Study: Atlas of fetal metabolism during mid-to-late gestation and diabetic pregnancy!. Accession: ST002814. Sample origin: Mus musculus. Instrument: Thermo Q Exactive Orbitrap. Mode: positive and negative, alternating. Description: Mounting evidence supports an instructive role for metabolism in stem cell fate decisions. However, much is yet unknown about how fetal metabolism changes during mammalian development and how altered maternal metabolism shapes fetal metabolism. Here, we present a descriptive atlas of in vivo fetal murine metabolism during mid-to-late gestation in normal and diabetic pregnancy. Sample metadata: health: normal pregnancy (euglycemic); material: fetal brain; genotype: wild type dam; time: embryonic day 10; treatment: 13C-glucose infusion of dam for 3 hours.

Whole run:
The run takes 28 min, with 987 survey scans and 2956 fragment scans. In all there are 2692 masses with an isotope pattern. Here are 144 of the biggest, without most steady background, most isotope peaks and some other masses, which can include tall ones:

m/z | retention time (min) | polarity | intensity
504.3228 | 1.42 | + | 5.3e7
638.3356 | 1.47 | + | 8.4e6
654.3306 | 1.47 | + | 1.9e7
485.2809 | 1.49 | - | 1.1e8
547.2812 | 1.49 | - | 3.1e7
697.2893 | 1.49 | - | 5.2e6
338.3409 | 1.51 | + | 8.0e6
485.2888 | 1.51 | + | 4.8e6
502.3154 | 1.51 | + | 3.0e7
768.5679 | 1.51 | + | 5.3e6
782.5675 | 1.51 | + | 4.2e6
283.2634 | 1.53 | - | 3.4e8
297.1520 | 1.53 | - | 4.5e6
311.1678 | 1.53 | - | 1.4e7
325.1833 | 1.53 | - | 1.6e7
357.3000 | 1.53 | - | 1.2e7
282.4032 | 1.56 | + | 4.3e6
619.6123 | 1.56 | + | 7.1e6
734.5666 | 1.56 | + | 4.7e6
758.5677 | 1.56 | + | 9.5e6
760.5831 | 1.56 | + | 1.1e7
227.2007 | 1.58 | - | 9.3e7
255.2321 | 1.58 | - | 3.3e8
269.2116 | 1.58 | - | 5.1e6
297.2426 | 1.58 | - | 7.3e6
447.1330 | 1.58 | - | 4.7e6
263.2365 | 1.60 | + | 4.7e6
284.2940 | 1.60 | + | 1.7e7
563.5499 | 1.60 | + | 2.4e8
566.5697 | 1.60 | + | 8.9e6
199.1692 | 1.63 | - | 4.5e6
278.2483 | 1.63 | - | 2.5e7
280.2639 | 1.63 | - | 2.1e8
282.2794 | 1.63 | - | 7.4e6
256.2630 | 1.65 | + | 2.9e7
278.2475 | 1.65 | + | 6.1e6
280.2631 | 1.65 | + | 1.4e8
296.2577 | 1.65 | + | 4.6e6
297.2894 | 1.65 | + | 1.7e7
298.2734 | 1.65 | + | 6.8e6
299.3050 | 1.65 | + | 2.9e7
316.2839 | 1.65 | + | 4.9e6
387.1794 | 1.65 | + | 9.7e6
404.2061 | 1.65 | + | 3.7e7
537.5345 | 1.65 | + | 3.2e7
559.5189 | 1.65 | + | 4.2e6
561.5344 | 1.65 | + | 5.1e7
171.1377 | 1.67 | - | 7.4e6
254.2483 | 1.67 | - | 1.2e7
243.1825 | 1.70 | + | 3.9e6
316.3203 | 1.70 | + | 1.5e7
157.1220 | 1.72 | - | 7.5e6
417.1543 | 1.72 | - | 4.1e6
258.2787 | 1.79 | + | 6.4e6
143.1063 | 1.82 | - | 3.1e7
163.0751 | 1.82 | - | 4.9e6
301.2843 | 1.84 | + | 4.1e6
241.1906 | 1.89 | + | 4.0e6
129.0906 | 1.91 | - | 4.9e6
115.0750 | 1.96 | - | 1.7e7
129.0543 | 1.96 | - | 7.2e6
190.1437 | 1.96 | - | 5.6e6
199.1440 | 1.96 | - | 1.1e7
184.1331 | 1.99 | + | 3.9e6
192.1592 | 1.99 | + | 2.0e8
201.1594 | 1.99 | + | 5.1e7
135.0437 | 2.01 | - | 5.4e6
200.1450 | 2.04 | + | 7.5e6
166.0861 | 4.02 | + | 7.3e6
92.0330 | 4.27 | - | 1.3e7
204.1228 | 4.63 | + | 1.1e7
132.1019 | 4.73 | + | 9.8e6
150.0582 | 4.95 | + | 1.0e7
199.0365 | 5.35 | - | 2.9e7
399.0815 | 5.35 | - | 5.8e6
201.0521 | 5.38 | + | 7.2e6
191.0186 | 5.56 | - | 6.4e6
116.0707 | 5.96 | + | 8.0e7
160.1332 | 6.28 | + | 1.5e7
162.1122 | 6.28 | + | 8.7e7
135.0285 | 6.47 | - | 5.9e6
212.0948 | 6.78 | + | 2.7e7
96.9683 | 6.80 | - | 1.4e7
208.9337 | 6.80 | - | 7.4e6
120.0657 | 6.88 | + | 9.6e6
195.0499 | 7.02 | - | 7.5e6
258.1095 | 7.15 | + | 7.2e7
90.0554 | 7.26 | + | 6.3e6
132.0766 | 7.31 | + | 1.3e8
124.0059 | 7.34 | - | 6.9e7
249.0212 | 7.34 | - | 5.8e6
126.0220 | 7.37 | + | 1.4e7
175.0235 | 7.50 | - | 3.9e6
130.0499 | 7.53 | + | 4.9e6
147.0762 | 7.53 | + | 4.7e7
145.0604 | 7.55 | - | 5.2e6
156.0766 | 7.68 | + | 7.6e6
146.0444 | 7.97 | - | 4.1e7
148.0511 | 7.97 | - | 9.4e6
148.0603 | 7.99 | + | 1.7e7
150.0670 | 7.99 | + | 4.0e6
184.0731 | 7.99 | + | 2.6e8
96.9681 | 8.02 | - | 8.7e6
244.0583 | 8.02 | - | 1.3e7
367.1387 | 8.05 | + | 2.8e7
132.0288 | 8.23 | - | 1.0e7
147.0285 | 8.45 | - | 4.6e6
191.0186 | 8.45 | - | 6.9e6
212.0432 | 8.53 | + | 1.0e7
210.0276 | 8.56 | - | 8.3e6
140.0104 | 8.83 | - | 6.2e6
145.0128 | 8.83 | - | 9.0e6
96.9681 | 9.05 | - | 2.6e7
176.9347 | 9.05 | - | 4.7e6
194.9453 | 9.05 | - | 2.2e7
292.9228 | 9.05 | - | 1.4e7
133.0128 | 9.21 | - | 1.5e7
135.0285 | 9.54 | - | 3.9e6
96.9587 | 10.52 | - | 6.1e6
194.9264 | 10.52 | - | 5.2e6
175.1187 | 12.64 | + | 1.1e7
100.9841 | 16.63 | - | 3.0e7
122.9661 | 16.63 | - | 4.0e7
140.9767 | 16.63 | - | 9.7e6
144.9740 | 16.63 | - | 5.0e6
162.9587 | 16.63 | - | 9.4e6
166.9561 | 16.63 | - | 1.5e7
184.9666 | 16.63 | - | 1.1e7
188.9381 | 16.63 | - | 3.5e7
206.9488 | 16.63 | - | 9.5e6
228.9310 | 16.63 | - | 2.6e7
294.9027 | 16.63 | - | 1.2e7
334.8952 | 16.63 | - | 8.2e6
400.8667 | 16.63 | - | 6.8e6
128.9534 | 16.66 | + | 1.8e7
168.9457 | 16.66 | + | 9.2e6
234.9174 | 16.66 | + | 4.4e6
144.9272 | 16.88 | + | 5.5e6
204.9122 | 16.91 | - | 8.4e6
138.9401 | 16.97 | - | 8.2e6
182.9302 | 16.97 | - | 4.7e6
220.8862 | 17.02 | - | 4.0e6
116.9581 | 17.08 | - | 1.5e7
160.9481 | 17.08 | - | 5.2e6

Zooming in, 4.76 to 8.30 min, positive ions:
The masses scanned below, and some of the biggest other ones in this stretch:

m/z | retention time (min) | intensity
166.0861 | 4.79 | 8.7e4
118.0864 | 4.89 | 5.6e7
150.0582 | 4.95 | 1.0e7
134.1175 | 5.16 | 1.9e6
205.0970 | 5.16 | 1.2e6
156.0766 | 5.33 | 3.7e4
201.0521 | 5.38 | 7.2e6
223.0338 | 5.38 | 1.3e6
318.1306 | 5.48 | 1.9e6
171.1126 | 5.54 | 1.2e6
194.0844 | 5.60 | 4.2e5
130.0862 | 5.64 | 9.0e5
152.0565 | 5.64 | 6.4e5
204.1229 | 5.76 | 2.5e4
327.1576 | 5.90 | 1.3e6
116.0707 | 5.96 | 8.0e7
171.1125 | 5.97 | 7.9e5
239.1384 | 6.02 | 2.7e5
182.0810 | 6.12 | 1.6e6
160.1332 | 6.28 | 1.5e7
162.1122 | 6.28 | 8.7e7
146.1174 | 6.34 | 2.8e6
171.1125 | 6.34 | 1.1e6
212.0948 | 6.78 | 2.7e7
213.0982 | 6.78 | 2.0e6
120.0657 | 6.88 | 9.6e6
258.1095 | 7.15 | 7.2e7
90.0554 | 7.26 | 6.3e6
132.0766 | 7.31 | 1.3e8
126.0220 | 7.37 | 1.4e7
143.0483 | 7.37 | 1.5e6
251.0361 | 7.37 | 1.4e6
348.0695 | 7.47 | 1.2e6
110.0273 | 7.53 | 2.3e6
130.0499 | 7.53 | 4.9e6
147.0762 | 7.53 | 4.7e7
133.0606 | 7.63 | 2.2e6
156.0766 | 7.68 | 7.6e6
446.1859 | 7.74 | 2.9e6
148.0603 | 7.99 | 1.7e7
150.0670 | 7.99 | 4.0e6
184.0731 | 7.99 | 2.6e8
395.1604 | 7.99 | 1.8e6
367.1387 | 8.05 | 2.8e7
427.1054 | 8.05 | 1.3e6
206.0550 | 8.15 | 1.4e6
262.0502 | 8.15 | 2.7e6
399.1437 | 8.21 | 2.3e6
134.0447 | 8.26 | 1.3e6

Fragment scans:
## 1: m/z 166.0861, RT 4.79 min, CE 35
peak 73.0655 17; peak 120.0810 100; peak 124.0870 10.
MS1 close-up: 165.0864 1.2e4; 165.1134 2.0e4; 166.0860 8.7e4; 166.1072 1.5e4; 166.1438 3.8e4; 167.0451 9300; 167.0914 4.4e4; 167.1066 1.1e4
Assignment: Neutral losses: CH2O2 to 120.0810. Fragments with one fitting formula: 120.0810 C8H10N+, 73.0655 C4H9O+. Possible markers: 120.0810 (phenylalanine immonium). No formula scored well. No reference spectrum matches.

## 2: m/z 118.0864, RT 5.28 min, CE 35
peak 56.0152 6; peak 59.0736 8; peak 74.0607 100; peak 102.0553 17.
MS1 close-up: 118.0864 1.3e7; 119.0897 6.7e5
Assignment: The ion is C5H12NO2+. Estimated probability 0.99.
Peak assignments: 102.0553 C4H8NO2+; 74.0607 C3H8NO+

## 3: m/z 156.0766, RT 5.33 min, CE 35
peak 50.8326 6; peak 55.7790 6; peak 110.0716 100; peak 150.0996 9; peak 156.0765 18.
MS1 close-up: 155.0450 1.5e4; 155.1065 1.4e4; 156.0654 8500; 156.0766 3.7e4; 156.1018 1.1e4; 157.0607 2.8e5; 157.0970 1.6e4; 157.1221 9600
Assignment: Likely formula C6H9N3O2 ([M+H]+, ion C6H10N3O2+). A better scan would help confirm this. Estimated probability 0.72.
Ranked candidates for C6H9N3O2 [M+H]+: histidine, NC(Cc1c[nH]cn1)C(=O)O 31%; 3-Imidazolyl-alanine, NC(Cc1ncc[nH]1)C(=O)O 8%; Cc1ncc(N)n1CC(=O)O (in silico) 4%; none of these 57%
Peak assignments: 156.0765 C6H10N3O2+ precursor; 110.0716 C5H8N3+

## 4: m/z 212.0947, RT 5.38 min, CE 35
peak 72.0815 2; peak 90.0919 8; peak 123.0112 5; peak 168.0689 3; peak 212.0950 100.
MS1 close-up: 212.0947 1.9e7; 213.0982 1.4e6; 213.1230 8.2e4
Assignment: The ion is C7H18NO4S+. Estimated probability 1.00. Class: Organic sulfonic acids and derivatives.
Peak assignments: 212.0950 C7H18NO4S+ precursor; 168.0689 C5H14NO3S+; 123.0112 C3H7O3S+; 90.0919 C4H12NO+; 72.0815 C4H10N+

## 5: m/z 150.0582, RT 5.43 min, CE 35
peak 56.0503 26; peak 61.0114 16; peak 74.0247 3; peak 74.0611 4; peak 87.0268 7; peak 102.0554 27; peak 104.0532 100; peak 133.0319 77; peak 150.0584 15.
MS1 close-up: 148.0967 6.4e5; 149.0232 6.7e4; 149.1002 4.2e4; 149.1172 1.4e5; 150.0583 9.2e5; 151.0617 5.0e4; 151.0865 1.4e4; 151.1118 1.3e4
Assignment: Methionine, C5H11NO2S, [M+H]+, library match (level 2). SMILES CSCCC(N)C(=O)O.
Peak assignments: 150.0584 C5H12NO2S+ precursor; 133.0319 C5H9O2S+; 104.0532 C4H10NS+; 102.0554 C4H8NO2+; 87.0268 C4H7S+; 74.0611 C3H8NO+; 74.0247 C2H4NO2+; 61.0114 C2H5S+; 56.0503 C3H6N+

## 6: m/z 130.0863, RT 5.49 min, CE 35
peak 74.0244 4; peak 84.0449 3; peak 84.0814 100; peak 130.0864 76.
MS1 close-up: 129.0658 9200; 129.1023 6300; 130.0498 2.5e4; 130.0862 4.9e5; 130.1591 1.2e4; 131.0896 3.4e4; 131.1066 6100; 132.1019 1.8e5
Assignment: Likely formula C6H11NO2 ([M+H]+, ion C6H12NO2+). Estimated probability 0.98.
Ranked candidates for C6H11NO2 [M+H]+: Pipecolic acid, O=C(O)C1CCCCN1 31%; none of these 69%
Peak assignments: 130.0864 C6H12NO2+ precursor; 84.0814 C5H10N+; 74.0244 C2H4NO2+

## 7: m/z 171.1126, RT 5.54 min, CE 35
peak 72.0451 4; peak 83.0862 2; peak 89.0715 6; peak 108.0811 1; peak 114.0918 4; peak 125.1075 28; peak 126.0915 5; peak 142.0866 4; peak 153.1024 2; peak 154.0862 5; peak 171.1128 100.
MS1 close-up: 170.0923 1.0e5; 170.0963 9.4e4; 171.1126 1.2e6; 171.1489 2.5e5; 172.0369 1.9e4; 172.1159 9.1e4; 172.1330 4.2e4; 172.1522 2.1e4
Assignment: The ion is C8H15N2O2+. Estimated probability 0.99.
Ranked candidates for C8H14N2O2 [M+H]+: 1,5-diazecane-2,6-dione, O=C1CCCCNC(=O)CCN1 10%; none of these 90%
Peak assignments: 171.1128 C8H15N2O2+ precursor; 154.0862 C8H12NO2+; 153.1024 C8H13N2O+; 142.0866 C7H12NO2+; 126.0915 C7H12NO+; 125.1075 C7H13N2+; 114.0918 C6H12NO+; 108.0811 C7H10N+; 89.0715 C3H9N2O+; 83.0862 C6H11+; 72.0451 C3H6NO+

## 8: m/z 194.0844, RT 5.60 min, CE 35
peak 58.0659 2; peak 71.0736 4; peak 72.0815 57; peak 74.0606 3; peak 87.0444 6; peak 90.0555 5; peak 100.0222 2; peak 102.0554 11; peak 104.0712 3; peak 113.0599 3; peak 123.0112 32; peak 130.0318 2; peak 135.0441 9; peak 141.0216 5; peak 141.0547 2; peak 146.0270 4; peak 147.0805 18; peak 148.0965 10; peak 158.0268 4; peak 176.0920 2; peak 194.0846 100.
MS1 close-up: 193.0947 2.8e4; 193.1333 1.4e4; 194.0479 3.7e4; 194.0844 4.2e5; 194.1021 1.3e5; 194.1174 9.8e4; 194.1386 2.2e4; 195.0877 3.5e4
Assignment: Tentative composition C7H16NO3S+. Estimated probability 0.77.
Peak assignments: 194.0846 C7H16NO3S+ precursor; 148.0965 C6H14NO3+; 146.0270 C5H8NO2S+; 130.0318 C5H8NOS+; 123.0112 C3H7O3S+; 113.0599 C6H9O2+; 104.0712 C4H10NO2+; 102.0554 C4H8NO2+; 90.0555 C3H8NO2+; 87.0444 C4H7O2+; 74.0606 C3H8NO+; 72.0815 C4H10N+

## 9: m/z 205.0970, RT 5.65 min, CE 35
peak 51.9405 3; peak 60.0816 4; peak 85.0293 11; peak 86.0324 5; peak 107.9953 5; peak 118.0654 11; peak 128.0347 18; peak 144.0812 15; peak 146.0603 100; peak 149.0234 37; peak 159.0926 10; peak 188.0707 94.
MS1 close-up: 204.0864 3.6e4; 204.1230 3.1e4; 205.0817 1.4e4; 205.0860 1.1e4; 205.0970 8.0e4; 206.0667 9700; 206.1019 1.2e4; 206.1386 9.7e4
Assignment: Likely Tryptophan, NC(Cc1c[nH]c2ccccc12)C(=O)O (C11H12N2O2, [M+H]+). Estimated probability 0.80. Class: Indoles and derivatives.
Ranked candidates for C11H12N2O2 [M+H]+: Tryptophan, NC(Cc1c[nH]c2ccccc12)C(=O)O 80%; none of these 20%
Peak assignments: 188.0707 C11H10NO2+; 159.0926 C10H11N2+ tryptophan immonium; 146.0603 C9H8NO+; 144.0812 C10H10N+; 118.0654 C8H8N+ from *c1c[nH]c2ccccc12; 85.0293 C4H5O2+

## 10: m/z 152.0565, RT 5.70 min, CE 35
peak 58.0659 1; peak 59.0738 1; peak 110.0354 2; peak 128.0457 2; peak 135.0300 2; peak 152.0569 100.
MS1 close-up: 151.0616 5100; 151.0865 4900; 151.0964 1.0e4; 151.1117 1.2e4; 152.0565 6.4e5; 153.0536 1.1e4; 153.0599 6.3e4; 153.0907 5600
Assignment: The ion is C5H6N5O+. Estimated probability 1.00.
Peak assignments: 152.0569 C5H6N5O+ precursor; 135.0300 C5H3N4O+; 110.0354 C4H4N3O+

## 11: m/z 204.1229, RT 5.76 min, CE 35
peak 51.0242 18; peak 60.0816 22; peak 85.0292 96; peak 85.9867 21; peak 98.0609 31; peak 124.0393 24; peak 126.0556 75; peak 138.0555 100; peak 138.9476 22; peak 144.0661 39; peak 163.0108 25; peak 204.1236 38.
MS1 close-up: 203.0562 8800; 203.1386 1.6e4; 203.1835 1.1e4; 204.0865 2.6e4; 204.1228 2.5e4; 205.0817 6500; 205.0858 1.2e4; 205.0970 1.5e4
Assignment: The ion is C9H18NO4+. Estimated probability 0.96.
Peak assignments: 204.1236 C9H18NO4+ precursor; 144.0661 C6H10NO3+; 138.0555 C7H8NO2+; 126.0556 C6H8NO2+; 124.0393 C6H6NO2+; 98.0609 C5H8NO+; 85.9867 C2NO3+; 85.0292 C4H5O2+; 60.0816 C3H10N+

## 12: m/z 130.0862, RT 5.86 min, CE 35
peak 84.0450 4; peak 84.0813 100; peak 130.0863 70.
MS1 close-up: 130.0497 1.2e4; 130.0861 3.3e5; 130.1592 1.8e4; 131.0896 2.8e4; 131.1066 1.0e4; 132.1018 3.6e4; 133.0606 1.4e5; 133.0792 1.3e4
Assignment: Likely formula C6H11NO2 ([M+H]+, ion C6H12NO2+). Estimated probability 0.98. Class: Carboxylic acids and derivatives.
Ranked candidates for C6H11NO2 [M+H]+: Pipecolic acid, O=C(O)C1CCCCN1 31%; none of these 69%
Peak assignments: 130.0863 C6H12NO2+ precursor; 84.0813 C5H10N+; 84.0450 C4H6NO+

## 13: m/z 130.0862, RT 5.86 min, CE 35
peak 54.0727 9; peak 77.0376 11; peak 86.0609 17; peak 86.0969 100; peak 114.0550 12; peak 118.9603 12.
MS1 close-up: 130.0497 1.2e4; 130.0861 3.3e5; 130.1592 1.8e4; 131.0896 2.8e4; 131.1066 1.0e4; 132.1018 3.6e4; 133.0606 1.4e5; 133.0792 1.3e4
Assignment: The ion is C6H12NO2+. Estimated probability 1.00.
Peak assignments: 114.0550 C5H8NO2+; 86.0969 C5H12N+; 86.0609 C4H8NO+

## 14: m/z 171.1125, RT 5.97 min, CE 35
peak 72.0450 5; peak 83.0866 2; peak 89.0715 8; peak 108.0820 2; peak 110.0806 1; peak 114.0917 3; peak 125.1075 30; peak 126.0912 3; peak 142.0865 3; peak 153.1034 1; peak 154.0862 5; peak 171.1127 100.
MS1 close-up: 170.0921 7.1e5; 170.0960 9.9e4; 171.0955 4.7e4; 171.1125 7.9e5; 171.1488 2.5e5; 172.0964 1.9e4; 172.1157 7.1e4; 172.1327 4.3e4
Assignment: The ion is C8H15N2O2+. Estimated probability 0.99.
Ranked candidates for C8H14N2O2 [M+H]+: 1,5-diazecane-2,6-dione, O=C1CCCCNC(=O)CCN1 10%; none of these 90%
Peak assignments: 171.1127 C8H15N2O2+ precursor; 154.0862 C8H12NO2+; 153.1034 C8H13N2O+; 142.0865 C7H12NO2+; 126.0912 C7H12NO+; 125.1075 C7H13N2+; 114.0917 C6H12NO+; 108.0820 C7H10N+; 89.0715 C3H9N2O+; 83.0866 C6H11+; 72.0450 C3H6NO+

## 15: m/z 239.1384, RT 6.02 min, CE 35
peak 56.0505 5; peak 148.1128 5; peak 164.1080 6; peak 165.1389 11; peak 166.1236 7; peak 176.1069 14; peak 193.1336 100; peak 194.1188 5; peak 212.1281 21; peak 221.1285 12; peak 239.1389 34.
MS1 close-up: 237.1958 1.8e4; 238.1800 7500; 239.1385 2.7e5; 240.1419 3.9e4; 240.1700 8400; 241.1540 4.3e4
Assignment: The ion is C12H19N2O3+. Estimated probability 0.98.
Ranked candidates for C12H18N2O3 [M+H]+: O=C(O)C1C2CNCC(C2)C2CCCC(=O)N21 4%; 2-amino-6-(2-formyl-5-methylpyrrol-1-yl)hexanoic acid, Cc1ccc(C=O)n1CCCCC(N)C(=O)O (in silico) 4%; O=C(O)C1CC2(CN1)CC1(CCCC1)NC2=O 3%; none of these 89%
Peak assignments: 239.1389 C12H19N2O3+ precursor; 221.1285 C12H17N2O2+; 212.1281 C11H18NO3+; 194.1188 C11H16NO2+; 193.1336 C11H17N2O+; 176.1069 C11H14NO+; 166.1236 C10H16NO+; 165.1389 C10H17N2+; 164.1080 C10H14NO+; 148.1128 C10H14N+; 56.0505 C3H6N+

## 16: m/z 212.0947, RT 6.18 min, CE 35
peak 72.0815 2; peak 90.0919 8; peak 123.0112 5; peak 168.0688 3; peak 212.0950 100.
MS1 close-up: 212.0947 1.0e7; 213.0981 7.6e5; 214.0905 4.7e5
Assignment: The ion is C7H18NO4S+. Estimated probability 1.00.
Peak assignments: 212.0950 C7H18NO4S+ precursor; 168.0688 C5H14NO3S+; 123.0112 C3H7O3S+; 90.0919 C4H12NO+; 72.0815 C4H10N+

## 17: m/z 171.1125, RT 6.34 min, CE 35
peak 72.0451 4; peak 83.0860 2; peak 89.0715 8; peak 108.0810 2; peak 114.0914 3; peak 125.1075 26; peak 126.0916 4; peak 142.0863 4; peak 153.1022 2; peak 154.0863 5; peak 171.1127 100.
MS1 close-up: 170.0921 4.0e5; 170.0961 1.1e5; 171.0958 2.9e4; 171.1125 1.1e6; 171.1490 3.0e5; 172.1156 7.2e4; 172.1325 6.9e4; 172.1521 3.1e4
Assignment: The ion is C8H15N2O2+. Estimated probability 0.99.
Ranked candidates for C8H14N2O2 [M+H]+: 1,5-diazecane-2,6-dione, O=C1CCCCNC(=O)CCN1 10%; none of these 90%
Peak assignments: 171.1127 C8H15N2O2+ precursor; 154.0863 C8H12NO2+; 153.1022 C8H13N2O+; 142.0863 C7H12NO2+; 126.0916 C7H12NO+; 125.1075 C7H13N2+; 114.0914 C6H12NO+; 108.0810 C7H10N+; 89.0715 C3H9N2O+; 83.0860 C6H11+; 72.0451 C3H6NO+

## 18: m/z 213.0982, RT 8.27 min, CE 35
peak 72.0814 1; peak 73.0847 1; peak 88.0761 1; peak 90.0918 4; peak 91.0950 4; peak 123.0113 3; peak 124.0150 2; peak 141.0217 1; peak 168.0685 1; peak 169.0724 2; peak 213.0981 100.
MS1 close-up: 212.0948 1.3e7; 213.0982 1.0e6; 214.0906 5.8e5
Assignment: The ion is C7H18NO4S+. Estimated probability 0.98. Class: Organic sulfonic acids and derivatives. What was isolated is the M+1 isotope of that ion.

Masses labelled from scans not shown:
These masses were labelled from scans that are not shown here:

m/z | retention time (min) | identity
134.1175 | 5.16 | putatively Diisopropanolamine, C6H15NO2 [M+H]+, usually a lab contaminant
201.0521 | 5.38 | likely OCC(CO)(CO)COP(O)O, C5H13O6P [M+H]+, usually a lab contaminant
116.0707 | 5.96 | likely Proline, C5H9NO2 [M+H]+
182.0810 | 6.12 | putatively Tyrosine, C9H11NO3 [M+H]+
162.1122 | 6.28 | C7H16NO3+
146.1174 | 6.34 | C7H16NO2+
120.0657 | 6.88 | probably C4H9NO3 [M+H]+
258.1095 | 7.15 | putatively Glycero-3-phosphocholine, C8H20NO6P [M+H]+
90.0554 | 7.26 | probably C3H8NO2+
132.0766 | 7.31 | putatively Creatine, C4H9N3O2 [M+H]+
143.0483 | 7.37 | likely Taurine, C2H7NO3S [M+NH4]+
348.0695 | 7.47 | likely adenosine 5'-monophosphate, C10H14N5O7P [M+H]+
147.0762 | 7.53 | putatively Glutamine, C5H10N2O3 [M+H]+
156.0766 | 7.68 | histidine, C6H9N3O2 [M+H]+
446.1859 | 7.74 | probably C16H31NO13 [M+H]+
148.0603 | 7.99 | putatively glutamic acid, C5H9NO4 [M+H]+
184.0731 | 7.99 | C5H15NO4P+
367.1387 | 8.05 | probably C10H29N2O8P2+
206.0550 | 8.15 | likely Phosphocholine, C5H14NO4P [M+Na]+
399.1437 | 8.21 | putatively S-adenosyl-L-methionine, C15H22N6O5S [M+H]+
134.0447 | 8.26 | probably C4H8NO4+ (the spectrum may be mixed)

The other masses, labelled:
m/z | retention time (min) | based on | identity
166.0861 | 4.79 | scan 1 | not assigned
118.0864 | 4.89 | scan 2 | C5H12NO2+
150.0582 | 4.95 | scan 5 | putatively Methionine, C5H11NO2S [M+H]+
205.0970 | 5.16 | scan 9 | likely Tryptophan, C11H12N2O2 [M+H]+
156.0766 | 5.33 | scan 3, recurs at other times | probably C6H9N3O2 [M+H]+ (perhaps background, or a peak's tail)
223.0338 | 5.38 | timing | probably [M+Na]+ of the molecule that gives 201.0521 (likely OCC(CO)(CO)COP(O)O), usually a lab contaminant
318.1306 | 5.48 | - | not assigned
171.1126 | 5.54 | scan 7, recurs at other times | C8H15N2O2+ (perhaps background, or a peak's tail)
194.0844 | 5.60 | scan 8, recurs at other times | tentatively C7H16NO3S+ (perhaps background, or a peak's tail)
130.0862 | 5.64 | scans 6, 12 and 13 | probably C6H11NO2 [M+H]+
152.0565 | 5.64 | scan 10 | C5H6N5O+
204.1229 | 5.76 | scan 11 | C9H18NO4+
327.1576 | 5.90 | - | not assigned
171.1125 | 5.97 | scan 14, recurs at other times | C8H15N2O2+ (perhaps background, or a peak's tail)
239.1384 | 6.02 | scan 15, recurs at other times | C12H19N2O3+ (perhaps background, or a peak's tail)
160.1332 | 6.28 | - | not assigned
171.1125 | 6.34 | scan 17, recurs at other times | C8H15N2O2+ (perhaps background, or a peak's tail)
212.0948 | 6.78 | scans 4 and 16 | C7H18NO4S+
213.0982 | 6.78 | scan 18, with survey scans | probably an isotope peak of 212.0948
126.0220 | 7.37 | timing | probably [M+H]+ of the molecule that gives 143.0483 (likely Taurine)
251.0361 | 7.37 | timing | probably [2M+H]+ of the molecule that gives 143.0483 (likely Taurine)
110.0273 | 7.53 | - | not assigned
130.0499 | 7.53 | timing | probably [M+H-NH3]+ of the molecule that gives 147.0762 (putatively Glutamine)
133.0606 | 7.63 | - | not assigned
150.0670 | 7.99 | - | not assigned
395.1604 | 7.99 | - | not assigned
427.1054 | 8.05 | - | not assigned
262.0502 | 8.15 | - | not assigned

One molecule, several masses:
- At 5.38 min, 2 masses probably come from one molecule, likely OCC(CO)(CO)COP(O)O (C5H13O6P), usually a lab contaminant: 201.0521 [M+H]+ and 223.0338 [M+Na]+.
- At 7.37 min, 3 masses probably come from one molecule, likely Taurine (C2H7NO3S): 143.0483 [M+NH4]+, 126.0220 [M+H]+ and 251.0361 [2M+H]+.
- At 7.53 min, 2 masses probably come from one molecule, putatively Glutamine (C5H10N2O3): 147.0762 [M+H]+ and 130.0499 [M+H-NH3]+.